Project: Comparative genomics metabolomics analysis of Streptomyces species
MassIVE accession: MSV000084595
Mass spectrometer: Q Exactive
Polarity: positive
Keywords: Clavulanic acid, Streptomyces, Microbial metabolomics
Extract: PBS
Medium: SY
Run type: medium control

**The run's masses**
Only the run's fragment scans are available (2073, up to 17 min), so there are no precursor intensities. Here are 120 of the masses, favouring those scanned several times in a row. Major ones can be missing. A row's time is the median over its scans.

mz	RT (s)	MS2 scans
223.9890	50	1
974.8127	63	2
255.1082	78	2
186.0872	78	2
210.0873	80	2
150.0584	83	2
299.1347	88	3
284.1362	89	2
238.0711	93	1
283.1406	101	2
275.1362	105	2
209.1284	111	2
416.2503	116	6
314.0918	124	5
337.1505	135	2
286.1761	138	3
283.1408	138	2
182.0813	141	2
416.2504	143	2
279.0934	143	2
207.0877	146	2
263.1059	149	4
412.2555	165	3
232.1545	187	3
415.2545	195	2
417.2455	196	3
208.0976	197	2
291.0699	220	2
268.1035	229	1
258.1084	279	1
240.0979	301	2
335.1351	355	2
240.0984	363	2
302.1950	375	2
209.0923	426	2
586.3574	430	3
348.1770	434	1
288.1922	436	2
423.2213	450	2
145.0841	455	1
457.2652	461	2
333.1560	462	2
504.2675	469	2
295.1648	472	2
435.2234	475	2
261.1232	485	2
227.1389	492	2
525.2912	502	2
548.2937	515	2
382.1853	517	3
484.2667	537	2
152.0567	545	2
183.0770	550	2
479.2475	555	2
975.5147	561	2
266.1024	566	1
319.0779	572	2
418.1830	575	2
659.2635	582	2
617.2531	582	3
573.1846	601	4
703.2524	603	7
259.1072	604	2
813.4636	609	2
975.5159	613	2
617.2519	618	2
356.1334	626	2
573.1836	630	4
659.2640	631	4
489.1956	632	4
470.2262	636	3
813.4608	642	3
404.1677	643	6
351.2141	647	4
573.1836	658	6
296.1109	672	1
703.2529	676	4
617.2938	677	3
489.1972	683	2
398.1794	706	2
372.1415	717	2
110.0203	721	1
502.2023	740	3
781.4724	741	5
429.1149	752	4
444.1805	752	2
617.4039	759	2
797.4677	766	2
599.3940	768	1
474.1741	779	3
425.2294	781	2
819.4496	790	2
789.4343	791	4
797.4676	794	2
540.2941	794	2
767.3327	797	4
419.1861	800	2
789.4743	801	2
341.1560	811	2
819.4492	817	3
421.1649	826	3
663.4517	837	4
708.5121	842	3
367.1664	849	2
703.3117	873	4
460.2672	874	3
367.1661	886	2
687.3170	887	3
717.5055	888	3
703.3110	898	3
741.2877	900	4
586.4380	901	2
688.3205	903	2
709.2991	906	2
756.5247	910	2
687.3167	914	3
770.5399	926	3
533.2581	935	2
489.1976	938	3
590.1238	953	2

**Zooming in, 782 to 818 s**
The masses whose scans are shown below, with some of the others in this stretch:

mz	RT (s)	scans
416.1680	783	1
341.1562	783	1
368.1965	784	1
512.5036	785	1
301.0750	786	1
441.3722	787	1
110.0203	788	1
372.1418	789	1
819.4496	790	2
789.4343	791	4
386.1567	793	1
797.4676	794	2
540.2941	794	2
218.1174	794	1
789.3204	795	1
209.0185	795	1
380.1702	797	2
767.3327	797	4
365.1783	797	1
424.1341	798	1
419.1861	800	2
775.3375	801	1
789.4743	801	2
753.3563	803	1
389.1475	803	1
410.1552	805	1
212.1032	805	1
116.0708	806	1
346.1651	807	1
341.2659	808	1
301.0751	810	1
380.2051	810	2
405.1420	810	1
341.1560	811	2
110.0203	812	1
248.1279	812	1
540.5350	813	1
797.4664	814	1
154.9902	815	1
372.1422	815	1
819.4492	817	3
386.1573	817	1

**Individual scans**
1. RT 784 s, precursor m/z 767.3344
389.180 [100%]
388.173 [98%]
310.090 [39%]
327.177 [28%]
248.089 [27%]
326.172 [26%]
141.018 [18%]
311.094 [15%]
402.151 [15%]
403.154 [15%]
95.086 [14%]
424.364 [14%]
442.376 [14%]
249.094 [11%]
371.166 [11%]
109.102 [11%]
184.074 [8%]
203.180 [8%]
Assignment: By mass alone: 109.102 C8H13+, 95.086 C7H11+. Formula: undetermined. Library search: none.

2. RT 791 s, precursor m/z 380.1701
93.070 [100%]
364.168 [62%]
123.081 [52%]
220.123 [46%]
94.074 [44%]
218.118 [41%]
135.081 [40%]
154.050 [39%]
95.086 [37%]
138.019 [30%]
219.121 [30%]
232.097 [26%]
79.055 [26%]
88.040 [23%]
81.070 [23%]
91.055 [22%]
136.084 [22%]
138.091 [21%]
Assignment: Ion C19H26NO7+, likely [M+H]+ of C19H25NO7; structure open.
Fragment ions:
- 79.055 = C6H7+
- 81.070 = C6H9+
- 88.040 = C3H6NO2+
- 91.055 = C7H7+
- 93.070 = C7H9+
- 95.086 = C7H11+
- 123.081 = C8H11O+
- 135.081 = C9H11O+
- 138.019 = C6H4NO3+
- 138.091 = C8H12NO+
- 154.050 = C7H8NO3+
- 218.118 = C13H16NO2+
- 232.097 = C13H14NO3+

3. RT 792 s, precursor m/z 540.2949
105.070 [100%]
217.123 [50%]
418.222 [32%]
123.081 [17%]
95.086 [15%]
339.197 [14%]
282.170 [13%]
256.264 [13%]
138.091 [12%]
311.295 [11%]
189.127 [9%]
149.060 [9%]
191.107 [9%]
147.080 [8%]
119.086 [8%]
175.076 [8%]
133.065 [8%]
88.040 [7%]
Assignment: Formula candidates: C31H42NO7+, score 0.77. Under C31H42NO7+: assigned product ions: 418.222 C23H32NO6+, 339.197 C22H27O3+, 282.170 C15H24NO4+, 256.264 C16H34NO+, 217.123 C14H17O2+, 191.107 C12H15O2+, 189.127 C13H17O+, 175.076 C11H11O2+, 149.060 C9H9O2+, 147.080 C10H11O+, 138.091 C8H12NO+, 133.065 C9H9O+, 123.081 C8H11O+, 119.086 C9H11+, 105.070 C8H9+, 95.086 C7H11+, 88.040 C3H6NO2+. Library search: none.

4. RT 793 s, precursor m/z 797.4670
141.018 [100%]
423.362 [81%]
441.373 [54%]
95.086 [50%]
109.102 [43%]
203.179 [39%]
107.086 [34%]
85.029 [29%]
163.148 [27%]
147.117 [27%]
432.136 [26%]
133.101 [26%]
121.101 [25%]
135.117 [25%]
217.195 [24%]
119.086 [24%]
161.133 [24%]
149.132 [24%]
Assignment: Tentatively Soyasaponin III, CC1(C)CC(O)C2(C)CCC3(C)C(=CCC4C5(C)CCC(OC6OC(C(=O)O)C(O)C(O)C6OC6OC(CO)C(O)C(O)C6O)C(C)(CO)C5CCC43C)C2C1 or a related isomer (C42H68O14, [M+H]+).
Fragment ions:
- 85.029 = C4H5O2+
- 95.086 = C7H11+
- 107.086 = C8H11+
- 109.102 = C8H13+
- 119.086 = C9H11+
- 121.101 = C9H13+
- 133.101 = C10H13+
- 135.117 = C10H15+
- 141.018 = C6H5O4+
- 147.117 = C11H15+
- 149.132 = C11H17+
- 161.133 = C12H17+
- 163.148 = C12H19+
- 203.179 = C15H23+
- 217.195 = C16H25+
- 423.362 = C30H47O+
- 441.373 = C30H49O2+
Chance of each structure for C42H68O14 [M+H]+:
- Soyasaponin III, CC1(C)CC(O)C2(C)CCC3(C)C(=CCC4C5(C)CCC(OC6OC(C(=O)O)C(O)C(O)C6OC6OC(CO)C(O)C(O)C6O)C(C)(CO)C5CCC43C)C2C1, p=0.29
- none of these, p=0.71

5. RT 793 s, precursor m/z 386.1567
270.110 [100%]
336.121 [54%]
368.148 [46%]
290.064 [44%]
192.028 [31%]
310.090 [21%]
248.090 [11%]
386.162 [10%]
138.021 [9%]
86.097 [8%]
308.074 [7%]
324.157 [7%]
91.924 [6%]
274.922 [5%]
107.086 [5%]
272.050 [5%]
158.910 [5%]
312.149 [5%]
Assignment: Best ion formula, uncertain: C19H25NNaO6+. This ion alone may not settle the call.
Fragment ions:
- 86.097 = C5H12N+
- 107.086 = C8H11+
- 192.028 = C7H7NNaO4+
- 248.090 = C11H15NNaO4+
- 270.110 = C14H17NNaO3+
- 290.064 = C12H13NNaO6+ (loss of C7H12)
- 324.157 = C18H23NNaO3+ (loss of CH2O3)
- 368.148 = C19H23NNaO5+ (loss of H2O)
- 386.162 = C19H25NNaO6+ (precursor)

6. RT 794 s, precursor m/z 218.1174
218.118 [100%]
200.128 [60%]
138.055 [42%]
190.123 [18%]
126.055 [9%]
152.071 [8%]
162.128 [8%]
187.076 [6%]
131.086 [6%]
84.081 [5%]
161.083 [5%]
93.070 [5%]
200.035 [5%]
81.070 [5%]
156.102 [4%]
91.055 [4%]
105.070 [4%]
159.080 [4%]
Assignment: Best ion formula, uncertain: C13H16NO2+.
Fragment ions:
- 81.070 = C6H9+
- 84.081 = C5H10N+
- 91.055 = C7H7+
- 93.070 = C7H9+
- 105.070 = C8H9+
- 126.055 = C6H8NO2+ (loss of C7H8)
- 131.086 = C10H11+ (loss of C3H5NO2)
- 138.055 = C7H8NO2+ (loss of C6H8)
- 152.071 = C8H10NO2+ (loss of C5H6)
- 159.080 = C11H11O+ (loss of C2H5NO)
- 162.128 = C11H16N+ (loss of C2O2)
- 187.076 = C12H11O2+ (loss of CH5N)
- 190.123 = C12H16NO+ (loss of CO)
- 218.118 = C13H16NO2+ (precursor)

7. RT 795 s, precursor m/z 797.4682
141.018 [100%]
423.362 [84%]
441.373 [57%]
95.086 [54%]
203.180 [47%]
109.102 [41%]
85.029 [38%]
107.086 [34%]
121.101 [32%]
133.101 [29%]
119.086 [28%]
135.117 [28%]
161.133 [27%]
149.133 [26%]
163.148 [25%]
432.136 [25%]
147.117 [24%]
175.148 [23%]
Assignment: Tentatively Soyasaponin III, CC1(C)CC(O)C2(C)CCC3(C)C(=CCC4C5(C)CCC(OC6OC(C(=O)O)C(O)C(O)C6OC6OC(CO)C(O)C(O)C6O)C(C)(CO)C5CCC43C)C2C1 or a related isomer (C42H68O14, [M+H]+).
Fragment ions:
- 85.029 = C4H5O2+
- 95.086 = C7H11+
- 107.086 = C8H11+
- 109.102 = C8H13+
- 119.086 = C9H11+
- 121.101 = C9H13+
- 133.101 = C10H13+
- 135.117 = C10H15+
- 141.018 = C6H5O4+
- 147.117 = C11H15+
- 149.133 = C11H17+
- 161.133 = C12H17+
- 163.148 = C12H19+
- 175.148 = C13H19+
- 203.180 = C15H23+
- 423.362 = C30H47O+
- 441.373 = C30H49O2+
Chance of each structure for C42H68O14 [M+H]+:
- Soyasaponin III, CC1(C)CC(O)C2(C)CCC3(C)C(=CCC4C5(C)CCC(OC6OC(C(=O)O)C(O)C(O)C6OC6OC(CO)C(O)C(O)C6O)C(C)(CO)C5CCC43C)C2C1, p=0.29
- none of these, p=0.71

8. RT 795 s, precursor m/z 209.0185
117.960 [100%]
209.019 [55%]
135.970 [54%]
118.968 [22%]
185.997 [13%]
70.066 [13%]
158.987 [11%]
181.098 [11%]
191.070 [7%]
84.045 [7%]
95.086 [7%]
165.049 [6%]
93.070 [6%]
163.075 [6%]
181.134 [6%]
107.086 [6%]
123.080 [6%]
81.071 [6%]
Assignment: By mass alone: 84.045 C4H6NO+. Formula: undetermined. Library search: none.

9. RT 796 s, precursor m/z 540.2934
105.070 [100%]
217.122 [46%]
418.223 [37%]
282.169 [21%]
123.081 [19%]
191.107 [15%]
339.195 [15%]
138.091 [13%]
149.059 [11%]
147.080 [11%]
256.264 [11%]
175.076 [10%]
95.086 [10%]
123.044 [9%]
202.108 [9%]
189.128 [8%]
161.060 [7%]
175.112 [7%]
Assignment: Formula candidates: C24H47NO10P+, score 0.59; C29H43NNaO7+, score 0.09. Under C24H47NO10P+: fragments: 418.223 C23H32NO6+, 339.195 C15H32O6P+, 282.169 C15H24NO4+, 256.264 C16H34NO+, 217.122 C14H17O2+, 202.108 C9H16NO4+, 191.107 C12H15O2+, 189.128 C13H17O+, 175.112 C12H15O+, 175.076 C11H11O2+, 161.060 C10H9O2+, 149.059 C9H9O2+, 147.080 C10H11O+, 138.091 C8H12NO+, 123.081 C8H11O+, 123.044 C7H7O2+, 105.070 C8H9+, 95.086 C7H11+. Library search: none.

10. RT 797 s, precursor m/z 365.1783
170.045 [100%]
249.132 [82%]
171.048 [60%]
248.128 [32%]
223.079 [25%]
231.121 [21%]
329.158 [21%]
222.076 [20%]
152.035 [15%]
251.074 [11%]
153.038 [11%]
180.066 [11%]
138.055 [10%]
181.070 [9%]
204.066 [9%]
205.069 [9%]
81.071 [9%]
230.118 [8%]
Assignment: Precursor loses 2 H2O to 329.158. By mass alone: 138.055 C7H8NO2+, 81.071 C6H9+. Formula: undetermined. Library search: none.

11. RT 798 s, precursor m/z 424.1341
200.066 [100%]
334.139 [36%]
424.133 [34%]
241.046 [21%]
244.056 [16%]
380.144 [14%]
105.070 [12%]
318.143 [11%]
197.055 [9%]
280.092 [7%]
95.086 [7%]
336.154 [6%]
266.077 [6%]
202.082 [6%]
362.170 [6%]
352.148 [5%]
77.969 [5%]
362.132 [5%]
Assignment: Precursor loses CO2 to 380.144. By mass alone: 105.070 C8H9+, 95.086 C7H11+. Formula: undetermined. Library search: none.

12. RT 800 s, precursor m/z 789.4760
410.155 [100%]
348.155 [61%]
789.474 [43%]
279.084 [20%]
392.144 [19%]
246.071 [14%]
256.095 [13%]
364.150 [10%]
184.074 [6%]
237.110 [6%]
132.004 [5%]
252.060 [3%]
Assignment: Ion C42H70NaO12+, likely [M+Na]+ of C42H70O12; structure open. This ion alone may not settle the call.
Fragment ions:
- 237.110 = C11H18NaO4+
- 256.095 = C12H16O6+•
- 279.084 = C12H16NaO6+
- 348.155 = C17H25NaO6+•
- 392.144 = C18H25NaO8+•
- 410.155 = C18H27NaO9+•
- 789.474 = C42H70NaO12+ (precursor)

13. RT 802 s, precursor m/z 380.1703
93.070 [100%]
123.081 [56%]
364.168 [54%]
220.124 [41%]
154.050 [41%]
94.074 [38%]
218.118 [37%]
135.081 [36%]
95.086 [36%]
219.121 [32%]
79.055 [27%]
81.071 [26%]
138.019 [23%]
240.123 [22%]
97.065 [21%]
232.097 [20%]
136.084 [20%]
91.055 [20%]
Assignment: Ion C19H26NO7+, likely [M+H]+ of C19H25NO7; structure open.
Fragment ions:
- 79.055 = C6H7+
- 81.071 = C6H9+
- 91.055 = C7H7+
- 93.070 = C7H9+
- 95.086 = C7H11+
- 97.065 = C6H9O+
- 123.081 = C8H11O+
- 135.081 = C9H11O+
- 138.019 = C6H4NO3+
- 154.050 = C7H8NO3+
- 218.118 = C13H16NO2+
- 232.097 = C13H14NO3+
- 240.123 = C12H18NO4+

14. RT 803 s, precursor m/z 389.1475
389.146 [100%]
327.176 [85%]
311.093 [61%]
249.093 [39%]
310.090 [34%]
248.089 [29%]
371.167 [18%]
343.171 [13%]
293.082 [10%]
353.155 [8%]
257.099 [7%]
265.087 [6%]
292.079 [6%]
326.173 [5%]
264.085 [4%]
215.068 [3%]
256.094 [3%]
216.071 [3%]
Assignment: Best ion formula, uncertain: C21H22N2NaO4+. This ion alone may not settle the call.

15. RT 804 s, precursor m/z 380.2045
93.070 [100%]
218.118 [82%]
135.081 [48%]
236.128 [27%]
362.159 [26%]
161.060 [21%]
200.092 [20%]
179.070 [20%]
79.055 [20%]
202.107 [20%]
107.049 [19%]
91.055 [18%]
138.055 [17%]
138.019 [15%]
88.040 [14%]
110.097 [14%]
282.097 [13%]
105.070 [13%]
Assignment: By mass alone: 138.055 C7H8NO2+, 135.081 C9H11O+, 110.097 C7H12N+, 107.049 C7H7O+, 105.070 C8H9+, 93.070 C7H9+, 91.055 C7H7+, 88.040 C3H6NO2+, 79.055 C6H7+. Often a marker: 91.055 (benzyl or tropylium); isomers are possible. Formula candidates: C18H31NNaO6+, score 0.12. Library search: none.

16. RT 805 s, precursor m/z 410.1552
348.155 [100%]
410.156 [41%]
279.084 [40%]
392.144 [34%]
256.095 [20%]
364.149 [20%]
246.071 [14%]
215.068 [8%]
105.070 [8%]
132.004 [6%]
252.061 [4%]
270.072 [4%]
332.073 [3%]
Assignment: By mass alone: 105.070 C8H9+. Formula candidates: C14H30NNaO9P+, score 0.34. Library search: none.

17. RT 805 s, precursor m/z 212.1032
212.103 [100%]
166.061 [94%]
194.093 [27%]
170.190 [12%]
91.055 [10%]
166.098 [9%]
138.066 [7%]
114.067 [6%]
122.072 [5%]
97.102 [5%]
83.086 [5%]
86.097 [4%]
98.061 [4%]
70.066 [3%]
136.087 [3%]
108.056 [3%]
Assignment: Ion C9H14N3O3+, likely [M+H]+ of C9H13N3O3; structure open.
Fragment ions:
- 83.086 = C6H11+
- 91.055 = C7H7+
- 97.102 = C7H13+
- 114.067 = C4H8N3O+ (loss of C5H6O2)
- 122.072 = C6H8N3+ (loss of C3H6O3)
- 138.066 = C6H8N3O+ (loss of C3H6O2)
- 166.061 = C7H8N3O2+ (loss of C2H6O)
- 166.098 = C8H12N3O+ (loss of CH2O2)
- 194.093 = C9H12N3O2+ (loss of H2O)
- 212.103 = C9H14N3O3+ (precursor)

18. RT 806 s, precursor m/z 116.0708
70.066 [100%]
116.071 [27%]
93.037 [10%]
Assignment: Likely Proline, O=C(O)C1CCCN1 or a close isomer (C5H9NO2, [M+H]+).
Fragment ions:
- 70.066 = C4H8N+ (loss of CH2O2)
- 116.071 = C5H10NO2+ (precursor)
Chance of each structure for C5H9NO2 [M+H]+:
- Proline, O=C(O)C1CCCN1, p=0.18
- none of these, p=0.82

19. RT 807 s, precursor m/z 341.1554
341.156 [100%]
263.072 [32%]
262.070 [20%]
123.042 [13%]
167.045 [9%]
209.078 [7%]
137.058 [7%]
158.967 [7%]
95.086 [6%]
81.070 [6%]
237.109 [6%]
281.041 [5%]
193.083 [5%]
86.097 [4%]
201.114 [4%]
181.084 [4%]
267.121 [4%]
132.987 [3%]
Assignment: By mass alone: 95.086 C7H11+, 86.097 C5H12N+, 81.070 C6H9+. Formula: undetermined. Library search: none.

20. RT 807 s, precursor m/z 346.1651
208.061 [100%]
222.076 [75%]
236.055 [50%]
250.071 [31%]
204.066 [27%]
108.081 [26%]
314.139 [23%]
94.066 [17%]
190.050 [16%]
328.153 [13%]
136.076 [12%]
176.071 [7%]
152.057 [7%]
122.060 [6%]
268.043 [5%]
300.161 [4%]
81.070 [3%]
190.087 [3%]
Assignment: Ion C19H24NO5+, likely [M+H]+ of C19H23NO5; structure open.
Fragment ions:
- 94.066 = C6H8N+
- 108.081 = C7H10N+
- 122.060 = C7H8NO+
- 136.076 = C8H10NO+
- 176.071 = C10H10NO2+
- 190.050 = C10H8NO3+
- 204.066 = C11H10NO3+
- 208.061 = C10H10NO4+
- 222.076 = C11H12NO4+
- 236.055 = C11H10NO5+
- 250.071 = C12H12NO5+ (loss of C7H12)
- 300.161 = C18H22NO3+ (loss of CH2O2)
- 314.139 = C18H20NO4+ (loss of CH4O)

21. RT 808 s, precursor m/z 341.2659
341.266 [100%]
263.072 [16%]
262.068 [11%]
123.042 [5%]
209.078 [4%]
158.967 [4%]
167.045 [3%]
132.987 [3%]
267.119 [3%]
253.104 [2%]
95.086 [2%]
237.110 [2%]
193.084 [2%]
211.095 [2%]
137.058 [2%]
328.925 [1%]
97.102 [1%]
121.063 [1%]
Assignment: Composition C18H38NaO4+; not identified further. This ion alone may not settle the call.

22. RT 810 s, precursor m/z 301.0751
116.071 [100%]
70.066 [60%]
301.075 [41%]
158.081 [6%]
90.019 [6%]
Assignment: Best ion formula, uncertain: C14H13N4O2S+. This scan alone may not settle the call.

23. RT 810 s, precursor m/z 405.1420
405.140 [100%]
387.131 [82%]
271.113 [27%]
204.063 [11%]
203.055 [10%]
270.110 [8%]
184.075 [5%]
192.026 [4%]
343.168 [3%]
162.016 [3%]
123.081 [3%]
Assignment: Ion C21H22N2NaO5+, likely [M+Na]+ of C21H22N2O5; structure open.
Fragment ions:
- 184.075 = C12H10NO+
- 192.026 = C7H7NNaO4+
- 203.055 = C9H10NNaO3+•
- 204.063 = C9H11NNaO3+
- 270.110 = C14H17NNaO3+
- 271.113 = C20H15O+
- 387.131 = C21H20N2NaO4+ (loss of H2O)
- 405.140 = C21H22N2NaO5+ (precursor)

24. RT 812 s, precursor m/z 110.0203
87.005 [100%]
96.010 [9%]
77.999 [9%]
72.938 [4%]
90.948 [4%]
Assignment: Reads as inorganic or metal-containing ion. This scan alone may not settle the call.

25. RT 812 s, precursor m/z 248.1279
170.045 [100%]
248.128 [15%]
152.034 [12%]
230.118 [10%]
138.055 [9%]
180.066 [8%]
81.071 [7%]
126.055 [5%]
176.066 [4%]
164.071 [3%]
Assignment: Composition C14H18NO3+; not identified further. Much of the strong signal is not assigned to this ion.

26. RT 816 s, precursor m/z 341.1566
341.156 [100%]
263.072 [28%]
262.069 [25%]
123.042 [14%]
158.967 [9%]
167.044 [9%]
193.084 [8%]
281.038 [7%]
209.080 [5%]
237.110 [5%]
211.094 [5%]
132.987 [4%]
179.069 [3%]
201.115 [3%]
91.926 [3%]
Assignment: Best ion formula, uncertain: C15H26NaO7+. This scan alone may not settle the call.

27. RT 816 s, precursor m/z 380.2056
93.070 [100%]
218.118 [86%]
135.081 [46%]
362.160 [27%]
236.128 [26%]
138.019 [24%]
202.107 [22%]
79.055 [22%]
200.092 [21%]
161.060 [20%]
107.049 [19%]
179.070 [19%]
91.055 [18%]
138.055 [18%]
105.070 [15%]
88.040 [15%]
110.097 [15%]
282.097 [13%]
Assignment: Best ion formula, uncertain: C20H30NO6+. This scan alone may not settle the call.
Fragment ions:
- 79.055 = C6H7+
- 88.040 = C3H6NO2+
- 91.055 = C7H7+
- 93.070 = C7H9+
- 105.070 = C8H9+
- 107.049 = C7H7O+
- 110.097 = C7H12N+
- 135.081 = C9H11O+
- 138.019 = C6H4NO3+
- 138.055 = C7H8NO2+
- 161.060 = C10H9O2+
- 179.070 = C10H11O3+
- 200.092 = C9H14NO4+
- 202.107 = C9H16NO4+
- 218.118 = C13H16NO2+
- 236.128 = C13H18NO3+
- 282.097 = C13H16NO6+ (loss of C7H14)

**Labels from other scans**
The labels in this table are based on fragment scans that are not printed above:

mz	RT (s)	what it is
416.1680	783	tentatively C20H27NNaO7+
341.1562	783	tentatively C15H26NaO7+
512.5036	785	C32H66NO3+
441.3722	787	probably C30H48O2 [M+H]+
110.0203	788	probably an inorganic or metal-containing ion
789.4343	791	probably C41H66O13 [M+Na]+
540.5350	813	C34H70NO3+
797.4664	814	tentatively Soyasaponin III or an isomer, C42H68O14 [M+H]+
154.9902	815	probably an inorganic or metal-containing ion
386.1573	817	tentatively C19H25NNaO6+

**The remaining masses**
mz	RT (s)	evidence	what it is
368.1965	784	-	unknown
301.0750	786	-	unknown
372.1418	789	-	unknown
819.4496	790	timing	probably [M+Na]+ of the molecule that gives 797.4676 (tentatively Soyasaponin III or an isomer)
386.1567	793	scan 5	tentatively C19H25NNaO6+
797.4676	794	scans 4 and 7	tentatively Soyasaponin III or an isomer, C42H68O14 [M+H]+
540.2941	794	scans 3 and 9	unknown
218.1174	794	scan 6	tentatively C13H16NO2+
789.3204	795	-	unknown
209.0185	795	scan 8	unknown
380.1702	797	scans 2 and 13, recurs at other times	probably C19H25NO7 [M+H]+ (perhaps background, or a peak's tail)
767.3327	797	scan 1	unknown
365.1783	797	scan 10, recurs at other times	unknown (perhaps background, or a peak's tail)
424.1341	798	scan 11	unknown
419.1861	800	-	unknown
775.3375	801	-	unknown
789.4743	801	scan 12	probably C42H70O12 [M+Na]+
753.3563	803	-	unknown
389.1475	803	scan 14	tentatively C21H22N2NaO4+
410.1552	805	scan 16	unknown
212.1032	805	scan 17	probably C9H13N3O3 [M+H]+
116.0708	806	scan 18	likely Proline or an isomer, C5H9NO2 [M+H]+
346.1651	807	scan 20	probably C19H23NO5 [M+H]+
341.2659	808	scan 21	probably C18H38NaO4+
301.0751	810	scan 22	tentatively C14H13N4O2S+
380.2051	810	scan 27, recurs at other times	tentatively C20H30NO6+ (perhaps background, or a peak's tail)
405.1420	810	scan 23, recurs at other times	probably C21H22N2O5 [M+Na]+ (perhaps background, or a peak's tail)
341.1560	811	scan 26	tentatively C15H26NaO7+
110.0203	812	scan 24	probably an inorganic or metal-containing ion
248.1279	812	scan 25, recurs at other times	probably C14H18NO3+ (the spectrum may be mixed) (perhaps background, or a peak's tail)
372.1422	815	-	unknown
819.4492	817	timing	probably [M+Na]+ of the molecule that gives 797.4664 (tentatively Soyasaponin III or an isomer)

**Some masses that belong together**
- At 794 s, 2 masses probably come from one molecule, tentatively Soyasaponin III or an isomer (C42H68O14): 797.4676 [M+H]+ and 819.4496 [M+Na]+.
- At 814 s, 2 masses probably come from one molecule, tentatively Soyasaponin III or an isomer (C42H68O14): 797.4664 [M+H]+ and 819.4492 [M+Na]+.